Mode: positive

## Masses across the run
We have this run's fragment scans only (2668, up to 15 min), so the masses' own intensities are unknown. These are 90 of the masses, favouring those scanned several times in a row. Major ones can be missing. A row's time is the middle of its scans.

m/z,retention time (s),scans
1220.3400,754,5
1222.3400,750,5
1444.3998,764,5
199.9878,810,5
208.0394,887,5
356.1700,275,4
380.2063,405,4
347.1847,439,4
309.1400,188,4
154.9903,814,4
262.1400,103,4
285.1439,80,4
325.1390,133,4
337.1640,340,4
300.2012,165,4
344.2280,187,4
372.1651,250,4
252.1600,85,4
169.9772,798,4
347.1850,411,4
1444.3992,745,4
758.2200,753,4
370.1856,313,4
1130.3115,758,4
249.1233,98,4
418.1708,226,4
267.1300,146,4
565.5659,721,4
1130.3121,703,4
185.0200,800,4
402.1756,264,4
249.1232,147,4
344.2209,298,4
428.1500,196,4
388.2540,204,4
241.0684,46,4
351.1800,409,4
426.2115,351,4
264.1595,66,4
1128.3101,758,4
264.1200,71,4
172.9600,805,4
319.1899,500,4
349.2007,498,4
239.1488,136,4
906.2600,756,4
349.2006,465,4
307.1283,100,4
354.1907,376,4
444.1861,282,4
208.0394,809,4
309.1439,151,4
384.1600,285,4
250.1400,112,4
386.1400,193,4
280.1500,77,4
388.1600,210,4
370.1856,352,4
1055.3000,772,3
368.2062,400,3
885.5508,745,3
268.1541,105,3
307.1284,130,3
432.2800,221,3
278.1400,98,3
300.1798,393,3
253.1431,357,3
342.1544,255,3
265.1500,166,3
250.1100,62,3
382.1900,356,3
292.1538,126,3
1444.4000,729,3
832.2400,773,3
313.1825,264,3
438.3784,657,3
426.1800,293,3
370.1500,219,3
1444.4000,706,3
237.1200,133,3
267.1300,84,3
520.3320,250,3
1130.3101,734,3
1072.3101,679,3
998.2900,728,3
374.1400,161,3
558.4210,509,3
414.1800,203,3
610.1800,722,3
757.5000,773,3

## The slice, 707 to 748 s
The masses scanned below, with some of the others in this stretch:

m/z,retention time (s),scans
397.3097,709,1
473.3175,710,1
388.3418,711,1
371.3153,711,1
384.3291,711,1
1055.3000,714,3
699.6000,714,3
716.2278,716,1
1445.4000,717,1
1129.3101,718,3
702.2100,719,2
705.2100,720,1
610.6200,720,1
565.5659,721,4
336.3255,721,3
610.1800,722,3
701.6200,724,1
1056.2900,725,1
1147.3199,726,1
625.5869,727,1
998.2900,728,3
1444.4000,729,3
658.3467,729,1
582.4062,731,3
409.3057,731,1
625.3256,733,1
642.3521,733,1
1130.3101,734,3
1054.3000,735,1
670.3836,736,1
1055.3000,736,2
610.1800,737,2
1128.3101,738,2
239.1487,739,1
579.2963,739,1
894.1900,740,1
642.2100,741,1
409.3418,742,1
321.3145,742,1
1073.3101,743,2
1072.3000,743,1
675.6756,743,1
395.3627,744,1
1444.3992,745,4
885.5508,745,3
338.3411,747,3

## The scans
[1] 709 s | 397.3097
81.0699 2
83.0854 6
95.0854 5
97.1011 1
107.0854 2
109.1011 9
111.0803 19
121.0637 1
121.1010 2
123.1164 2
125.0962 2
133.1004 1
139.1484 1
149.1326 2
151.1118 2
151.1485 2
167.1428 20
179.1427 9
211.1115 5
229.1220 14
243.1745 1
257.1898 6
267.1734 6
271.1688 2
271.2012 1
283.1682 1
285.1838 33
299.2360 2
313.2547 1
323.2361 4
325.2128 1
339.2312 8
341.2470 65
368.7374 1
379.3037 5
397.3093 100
Ion formula probably C27H41O2+.
Assigned peaks:
83.0854 = C6H11+
95.0854 = C7H11+
109.1011 = C8H13+
111.0803 = C7H11O+
167.1428 = C11H19O+
179.1427 = C12H19O+
211.1115 = C15H15O+
229.1220 = C15H17O2+
257.1898 = C18H25O+
267.1734 = C19H23O+
285.1838 = C19H25O2+
323.2361 = C23H31O+ (C4H10O lost)
339.2312 = C23H31O2+ (C4H10 lost)
341.2470 = C23H33O2+ (C4H8 lost)
397.3093 = precursor

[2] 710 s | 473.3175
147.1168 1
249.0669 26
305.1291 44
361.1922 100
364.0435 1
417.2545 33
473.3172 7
C29H46O3P+; most likely C29H45O3P as [M+H]+. No structure assigned. Class: Benzene and substituted derivatives.
Assigned peaks:
249.0669 = C13H14O3P+
305.1291 = C17H22O3P+
361.1922 = C21H30O3P+
417.2545 = C25H38O3P+ (C4H8 lost)
473.3172 = precursor
Possible structures for C29H45O3P [M+H]+ (probability):
0.25 CC(C)(C)c1ccc(OP(C)(=O)Oc2ccc(C(C)(C)C)cc2C(C)(C)C)c(C(C)(C)C)c1
0.14 bis(2,4-ditert-butylphenyl) methyl phosphite, COP(Oc1ccc(C(C)(C)C)cc1C(C)(C)C)Oc1ccc(C(C)(C)C)cc1C(C)(C)C
0.11 Cc1cc(C(C)(C)C)c(OP(O)Oc2ccc(C(C)(C)C)cc2C(C)(C)C)c(C(C)(C)C)c1
0.50 none of these

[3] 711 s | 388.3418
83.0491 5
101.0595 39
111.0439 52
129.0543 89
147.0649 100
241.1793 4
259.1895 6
The ion is C22H46NO4+.
Assigned peaks:
83.0491 = C5H7O+
101.0595 = C5H9O2+
111.0439 = C6H7O2+
129.0543 = C6H9O3+
147.0649 = C6H11O4+
259.1895 = C14H27O4+

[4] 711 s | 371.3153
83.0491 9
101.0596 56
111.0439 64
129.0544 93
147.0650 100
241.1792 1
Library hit: Di(2-ethylhexyl) adipate; C22H42O4; [M+H]+; CCCCC(CC)COC(=O)CCCCC(=O)OCC(CC)CCCC. Belongs to Fatty Acyls.
Assigned peaks:
83.0491 = C5H7O+
101.0596 = C5H9O2+
111.0439 = C6H7O2+
129.0544 = C6H9O3+
147.0650 = C6H11O4+
241.1792 = C14H25O3+ (*C(=O)CCCCC(=O)OCC(CC)CCCC)

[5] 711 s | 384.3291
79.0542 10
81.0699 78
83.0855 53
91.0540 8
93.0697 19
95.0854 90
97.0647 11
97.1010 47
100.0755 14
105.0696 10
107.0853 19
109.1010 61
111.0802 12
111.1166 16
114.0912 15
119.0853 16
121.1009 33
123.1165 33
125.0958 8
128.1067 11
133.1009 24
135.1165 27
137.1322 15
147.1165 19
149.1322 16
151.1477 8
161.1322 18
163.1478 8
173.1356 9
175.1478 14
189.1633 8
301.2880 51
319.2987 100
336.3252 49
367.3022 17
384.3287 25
C23H46NOS+; most likely C23H45NOS as [M+H]+. No structure assigned.
Assigned peaks:
79.0542 = C6H7+
81.0699 = C6H9+
83.0855 = C6H11+
91.0540 = C7H7+
93.0697 = C7H9+
95.0854 = C7H11+
97.0647 = C6H9O+
97.1010 = C7H13+
100.0755 = C5H10NO+
105.0696 = C8H9+
107.0853 = C8H11+
109.1010 = C8H13+
111.0802 = C7H11O+
111.1166 = C8H15+
114.0912 = C6H12NO+
119.0853 = C9H11+
121.1009 = C9H13+
123.1165 = C9H15+
125.0958 = C8H13O+
128.1067 = C7H14NO+
133.1009 = C10H13+
135.1165 = C10H15+
137.1322 = C10H17+
147.1165 = C11H15+
149.1322 = C11H17+
151.1477 = C11H19+
161.1322 = C12H17+
163.1478 = C12H19+
173.1356 = C10H21S+
175.1478 = C13H19+
189.1633 = C14H21+
301.2880 = C22H37+
319.2987 = C22H39O+
336.3252 = C22H42NO+ (CH4S lost)
367.3022 = C23H43OS+ (NH3 lost)
384.3287 = precursor

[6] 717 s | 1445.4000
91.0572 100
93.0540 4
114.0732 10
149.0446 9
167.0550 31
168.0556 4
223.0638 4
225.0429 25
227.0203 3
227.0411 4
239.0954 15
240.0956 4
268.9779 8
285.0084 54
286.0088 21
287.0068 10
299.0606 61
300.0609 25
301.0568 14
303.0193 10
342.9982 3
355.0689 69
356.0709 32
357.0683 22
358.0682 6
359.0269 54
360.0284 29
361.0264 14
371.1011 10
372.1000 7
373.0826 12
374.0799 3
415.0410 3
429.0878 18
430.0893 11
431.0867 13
Likely siloxane background ion.

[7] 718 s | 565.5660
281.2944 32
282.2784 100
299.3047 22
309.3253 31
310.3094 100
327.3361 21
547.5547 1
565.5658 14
The ion is C36H73N2O2+. Class: Fatty Acyls.
Assigned peaks:
281.2944 = C18H37N2+
282.2784 = C18H36NO+
299.3047 = C18H39N2O+
309.3253 = C20H41N2+
310.3094 = C20H40NO+
327.3361 = C20H43N2O+
565.5658 = precursor

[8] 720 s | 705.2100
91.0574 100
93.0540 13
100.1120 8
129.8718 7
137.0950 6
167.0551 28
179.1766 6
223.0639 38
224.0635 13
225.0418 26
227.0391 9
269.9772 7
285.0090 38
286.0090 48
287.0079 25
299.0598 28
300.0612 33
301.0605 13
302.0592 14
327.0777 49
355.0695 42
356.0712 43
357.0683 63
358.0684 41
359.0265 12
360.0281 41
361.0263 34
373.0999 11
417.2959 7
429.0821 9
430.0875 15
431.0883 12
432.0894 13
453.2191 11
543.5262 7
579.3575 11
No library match. Formula: undetermined. By mass alone: 100.1120 C6H14N+, 93.0540 C3H9O3+.

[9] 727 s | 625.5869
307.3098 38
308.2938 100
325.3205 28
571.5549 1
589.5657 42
The ion is C38H77N2O4+. Class: Fatty Acyls.
Assigned peaks:
307.3098 = C20H39N2+
308.2938 = C20H38NO+
325.3205 = C20H41N2O+
589.5657 = C38H73N2O2+ (2 H2O lost)

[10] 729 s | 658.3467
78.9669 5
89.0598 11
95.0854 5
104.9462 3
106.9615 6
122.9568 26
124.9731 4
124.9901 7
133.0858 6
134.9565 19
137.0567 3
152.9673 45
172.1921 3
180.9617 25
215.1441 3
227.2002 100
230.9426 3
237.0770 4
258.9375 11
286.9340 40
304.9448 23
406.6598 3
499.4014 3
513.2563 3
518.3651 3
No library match. Formula: undetermined. By mass alone: 133.0858 C6H13O3+, 89.0598 C4H9O2+.

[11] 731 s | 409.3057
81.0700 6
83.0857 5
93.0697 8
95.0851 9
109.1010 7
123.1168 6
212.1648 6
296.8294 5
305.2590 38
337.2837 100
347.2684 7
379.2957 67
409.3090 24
Ion formula probably C23H41N2O4+.
Assigned peaks:
81.0700 = C6H9+
83.0857 = C6H11+
93.0697 = C7H9+
95.0851 = C7H11+
109.1010 = C8H13+
123.1168 = C9H15+
212.1648 = C12H22NO2+
305.2590 = C19H33N2O+
337.2837 = C20H37N2O2+ (C3H4O2 lost)
347.2684 = C21H35N2O2+ (C2H6O2 lost)
379.2957 = C22H39N2O3+ (CH2O lost)
409.3090 = precursor

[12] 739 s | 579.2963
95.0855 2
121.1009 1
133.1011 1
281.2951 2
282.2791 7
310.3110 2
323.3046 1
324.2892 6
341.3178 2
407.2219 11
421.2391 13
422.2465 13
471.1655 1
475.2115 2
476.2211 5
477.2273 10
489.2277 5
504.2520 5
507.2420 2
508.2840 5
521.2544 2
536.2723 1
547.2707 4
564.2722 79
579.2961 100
C35H39N4O4+; most likely C35H38N4O4 as [M+H]+. No structure assigned. Class: Tetrapyrroles and derivatives.
Assigned peaks:
422.2465 = C30H32NO+
476.2211 = C32H30NO3+
477.2273 = C30H29N4O2+
489.2277 = C31H29N4O2+ (C4H10O2 lost)
504.2520 = C34H34NO3+ (CH5N3O lost)
508.2840 = C34H38NO3+ (CHN3O lost)
547.2707 = C34H35N4O3+ (CH4O lost)
564.2722 = C34H36N4O4+•
579.2961 = precursor
Possible structures for C35H38N4O4 [M+H]+ (probability):
0.13 CCC1=C(C)C2=NC1=CC1=C(C)C3=C(O)CC(=C4NC(=C(C)C5=NC(=C2)C(C(C)=O)=C5C)C(C)C4CCC(=O)OC)C3=N1
0.06 CCC(O)=C1C2=NC(=C1C)C=C1NC(=C3CC(=O)C4=C(C)C(=CC5=NC(=C2)C(C)=C5CC)N=C34)C(CCC(=O)OC)C1C
0.81 none of these

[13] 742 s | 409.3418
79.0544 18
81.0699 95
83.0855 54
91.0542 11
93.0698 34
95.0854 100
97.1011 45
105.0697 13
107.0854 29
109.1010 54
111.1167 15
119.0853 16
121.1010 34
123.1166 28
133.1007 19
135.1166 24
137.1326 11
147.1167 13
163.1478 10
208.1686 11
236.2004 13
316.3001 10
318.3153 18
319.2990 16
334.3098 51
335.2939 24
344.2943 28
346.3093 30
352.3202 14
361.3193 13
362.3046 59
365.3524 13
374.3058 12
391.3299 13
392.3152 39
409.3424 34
The ion is C24H45N2O3+.
Assigned peaks:
79.0544 = C6H7+
81.0699 = C6H9+
83.0855 = C6H11+
91.0542 = C7H7+
93.0698 = C7H9+
95.0854 = C7H11+
97.1011 = C7H13+
105.0697 = C8H9+
107.0854 = C8H11+
109.1010 = C8H13+
111.1167 = C8H15+
119.0853 = C9H11+
121.1010 = C9H13+
123.1166 = C9H15+
133.1007 = C10H13+
135.1166 = C10H15+
137.1326 = C10H17+
147.1167 = C11H15+
163.1478 = C12H19+
208.1686 = C13H22NO+
236.2004 = C15H26NO+
316.3001 = C22H38N+ (C2H7NO3 lost)
318.3153 = C22H40N+ (C2H5NO3 lost)
319.2990 = C22H39O+ (C2H6N2O2 lost)
334.3098 = C22H40NO+ (C2H5NO2 lost)
335.2939 = C22H39O2+ (C2H6N2O lost)
344.2943 = C23H38NO+
346.3093 = C23H40NO+ (CH5NO2 lost)
352.3202 = C22H42NO2+ (C2H3NO lost)
362.3046 = C23H40NO2+ (CH5NO lost)
365.3524 = C23H45N2O+ (CO2 lost)
374.3058 = C24H40NO2+ (H2O + NH3 lost)
391.3299 = C24H43N2O2+ (H2O lost)
392.3152 = C24H42NO3+ (NH3 lost)
409.3424 = precursor

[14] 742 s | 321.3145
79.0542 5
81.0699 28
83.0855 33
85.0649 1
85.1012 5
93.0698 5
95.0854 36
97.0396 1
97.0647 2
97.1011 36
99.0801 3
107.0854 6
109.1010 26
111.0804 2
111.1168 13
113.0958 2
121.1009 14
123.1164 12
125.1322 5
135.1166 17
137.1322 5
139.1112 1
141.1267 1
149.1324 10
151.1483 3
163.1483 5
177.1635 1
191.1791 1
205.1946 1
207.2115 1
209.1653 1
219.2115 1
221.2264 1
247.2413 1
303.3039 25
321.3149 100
The ion is C22H41O+. Class: Fatty Acyls. Possibly formed in the source.
Assigned peaks:
79.0542 = C6H7+
81.0699 = C6H9+
83.0855 = C6H11+
85.1012 = C6H13+
93.0698 = C7H9+
95.0854 = C7H11+
97.0647 = C6H9O+
97.1011 = C7H13+
99.0801 = C6H11O+
107.0854 = C8H11+
109.1010 = C8H13+
111.0804 = C7H11O+
111.1168 = C8H15+
113.0958 = C7H13O+
121.1009 = C9H13+
123.1164 = C9H15+
125.1322 = C9H17+
135.1166 = C10H15+
137.1322 = C10H17+
149.1324 = C11H17+
151.1483 = C11H19+
163.1483 = C12H19+
205.1946 = C15H25+
303.3039 = C22H39+ (H2O lost)
321.3149 = precursor

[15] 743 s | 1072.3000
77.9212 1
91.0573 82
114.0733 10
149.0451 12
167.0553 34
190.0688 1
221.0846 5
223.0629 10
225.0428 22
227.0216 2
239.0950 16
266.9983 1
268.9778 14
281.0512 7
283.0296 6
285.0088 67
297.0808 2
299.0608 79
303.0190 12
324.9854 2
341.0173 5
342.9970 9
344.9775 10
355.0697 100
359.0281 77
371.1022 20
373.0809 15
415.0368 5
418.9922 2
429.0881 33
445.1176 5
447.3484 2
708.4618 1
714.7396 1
Likely siloxane background ion.

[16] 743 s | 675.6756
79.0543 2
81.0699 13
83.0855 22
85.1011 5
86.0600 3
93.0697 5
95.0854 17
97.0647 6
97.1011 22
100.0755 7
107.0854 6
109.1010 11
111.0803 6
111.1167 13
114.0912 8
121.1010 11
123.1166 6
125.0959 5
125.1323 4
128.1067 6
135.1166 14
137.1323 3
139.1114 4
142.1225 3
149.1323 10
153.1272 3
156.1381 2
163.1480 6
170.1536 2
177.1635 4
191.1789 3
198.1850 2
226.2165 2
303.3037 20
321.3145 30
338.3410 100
The ion is C44H87N2O2+. Class: Fatty Acyls.
Assigned peaks:
81.0699 = C6H9+
83.0855 = C6H11+
85.1011 = C6H13+
93.0697 = C7H9+
95.0854 = C7H11+
97.0647 = C6H9O+
97.1011 = C7H13+
100.0755 = C5H10NO+
107.0854 = C8H11+
109.1010 = C8H13+
111.0803 = C7H11O+
111.1167 = C8H15+
114.0912 = C6H12NO+
121.1010 = C9H13+
123.1166 = C9H15+
125.0959 = C8H13O+
125.1323 = C9H17+
128.1067 = C7H14NO+
135.1166 = C10H15+
149.1323 = C11H17+
163.1480 = C12H19+
303.3037 = C22H39+
321.3145 = C22H41O+
338.3410 = C22H44NO+

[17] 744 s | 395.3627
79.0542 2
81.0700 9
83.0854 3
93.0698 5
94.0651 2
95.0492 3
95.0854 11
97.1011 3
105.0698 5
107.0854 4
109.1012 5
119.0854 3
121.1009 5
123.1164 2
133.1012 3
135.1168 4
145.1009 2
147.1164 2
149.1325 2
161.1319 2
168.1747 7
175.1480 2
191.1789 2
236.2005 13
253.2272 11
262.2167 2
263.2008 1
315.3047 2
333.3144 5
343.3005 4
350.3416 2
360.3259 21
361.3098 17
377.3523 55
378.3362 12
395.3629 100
The ion is C24H47N2O2+.
Assigned peaks:
81.0700 = C6H9+
83.0854 = C6H11+
93.0698 = C7H9+
95.0492 = C6H7O+
95.0854 = C7H11+
97.1011 = C7H13+
105.0698 = C8H9+
107.0854 = C8H11+
109.1012 = C8H13+
119.0854 = C9H11+
121.1009 = C9H13+
123.1164 = C9H15+
133.1012 = C10H13+
135.1168 = C10H15+
149.1325 = C11H17+
168.1747 = C11H22N+
236.2005 = C15H26NO+
253.2272 = C15H29N2O+
333.3144 = C23H41O+ (CH6N2O lost)
360.3259 = C24H42NO+ (H2O + NH3 lost)
377.3523 = C24H45N2O+ (H2O lost)
378.3362 = C24H44NO2+ (NH3 lost)
395.3629 = precursor

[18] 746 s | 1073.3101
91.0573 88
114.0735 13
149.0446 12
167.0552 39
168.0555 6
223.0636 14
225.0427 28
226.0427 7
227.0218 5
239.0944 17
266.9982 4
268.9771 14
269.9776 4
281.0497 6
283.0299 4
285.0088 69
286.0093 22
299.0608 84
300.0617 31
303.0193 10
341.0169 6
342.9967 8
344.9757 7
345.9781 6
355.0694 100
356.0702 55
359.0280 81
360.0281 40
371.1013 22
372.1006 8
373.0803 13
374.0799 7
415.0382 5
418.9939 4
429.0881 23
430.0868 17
Likely siloxane background ion.

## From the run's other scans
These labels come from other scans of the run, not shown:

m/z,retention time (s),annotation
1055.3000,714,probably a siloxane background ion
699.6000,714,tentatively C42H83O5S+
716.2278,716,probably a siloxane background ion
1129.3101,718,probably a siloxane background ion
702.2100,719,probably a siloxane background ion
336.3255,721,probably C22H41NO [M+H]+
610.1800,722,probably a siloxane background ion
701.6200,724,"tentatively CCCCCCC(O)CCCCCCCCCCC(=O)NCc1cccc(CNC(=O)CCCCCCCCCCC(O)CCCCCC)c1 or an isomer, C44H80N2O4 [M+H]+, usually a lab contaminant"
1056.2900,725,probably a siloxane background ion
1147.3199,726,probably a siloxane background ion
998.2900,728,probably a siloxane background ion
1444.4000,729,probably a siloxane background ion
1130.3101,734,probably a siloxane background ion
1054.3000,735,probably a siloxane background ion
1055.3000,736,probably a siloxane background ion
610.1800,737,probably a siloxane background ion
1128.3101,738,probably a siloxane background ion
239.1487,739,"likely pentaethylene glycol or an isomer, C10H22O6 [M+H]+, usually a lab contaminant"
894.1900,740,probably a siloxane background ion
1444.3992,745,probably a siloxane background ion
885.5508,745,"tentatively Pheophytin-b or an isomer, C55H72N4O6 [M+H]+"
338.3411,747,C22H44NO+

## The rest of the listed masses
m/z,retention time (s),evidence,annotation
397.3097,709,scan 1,tentatively C27H41O2+
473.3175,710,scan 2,probably C29H45O3P [M+H]+
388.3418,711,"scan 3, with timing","probably [M+NH4]+ of the molecule that gives 371.3153 (putatively Di(2-ethylhexyl) adipate), usually a lab contaminant"
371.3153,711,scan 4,"putatively Di(2-ethylhexyl) adipate, C22H42O4 [M+H]+, usually a lab contaminant"
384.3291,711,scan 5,probably C23H45NOS [M+H]+
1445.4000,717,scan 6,probably a siloxane background ion
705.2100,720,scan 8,unlabelled
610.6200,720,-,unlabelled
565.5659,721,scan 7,C36H73N2O2+
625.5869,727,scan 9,C38H77N2O4+
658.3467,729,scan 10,unlabelled
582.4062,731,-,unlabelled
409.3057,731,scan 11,tentatively C23H41N2O4+
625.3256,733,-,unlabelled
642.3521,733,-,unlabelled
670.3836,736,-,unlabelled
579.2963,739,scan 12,probably C35H38N4O4 [M+H]+
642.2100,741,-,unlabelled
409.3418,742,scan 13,C24H45N2O3+
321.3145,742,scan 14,C22H41O+
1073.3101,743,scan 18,probably a siloxane background ion
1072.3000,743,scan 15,probably a siloxane background ion
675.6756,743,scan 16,C44H87N2O2+
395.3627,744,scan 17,C24H47N2O2+

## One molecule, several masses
- At 711 s, 2 masses probably come from one molecule, putatively Di(2-ethylhexyl) adipate (C22H42O4), usually a lab contaminant: 371.3153 [M+H]+ and 388.3418 [M+NH4]+.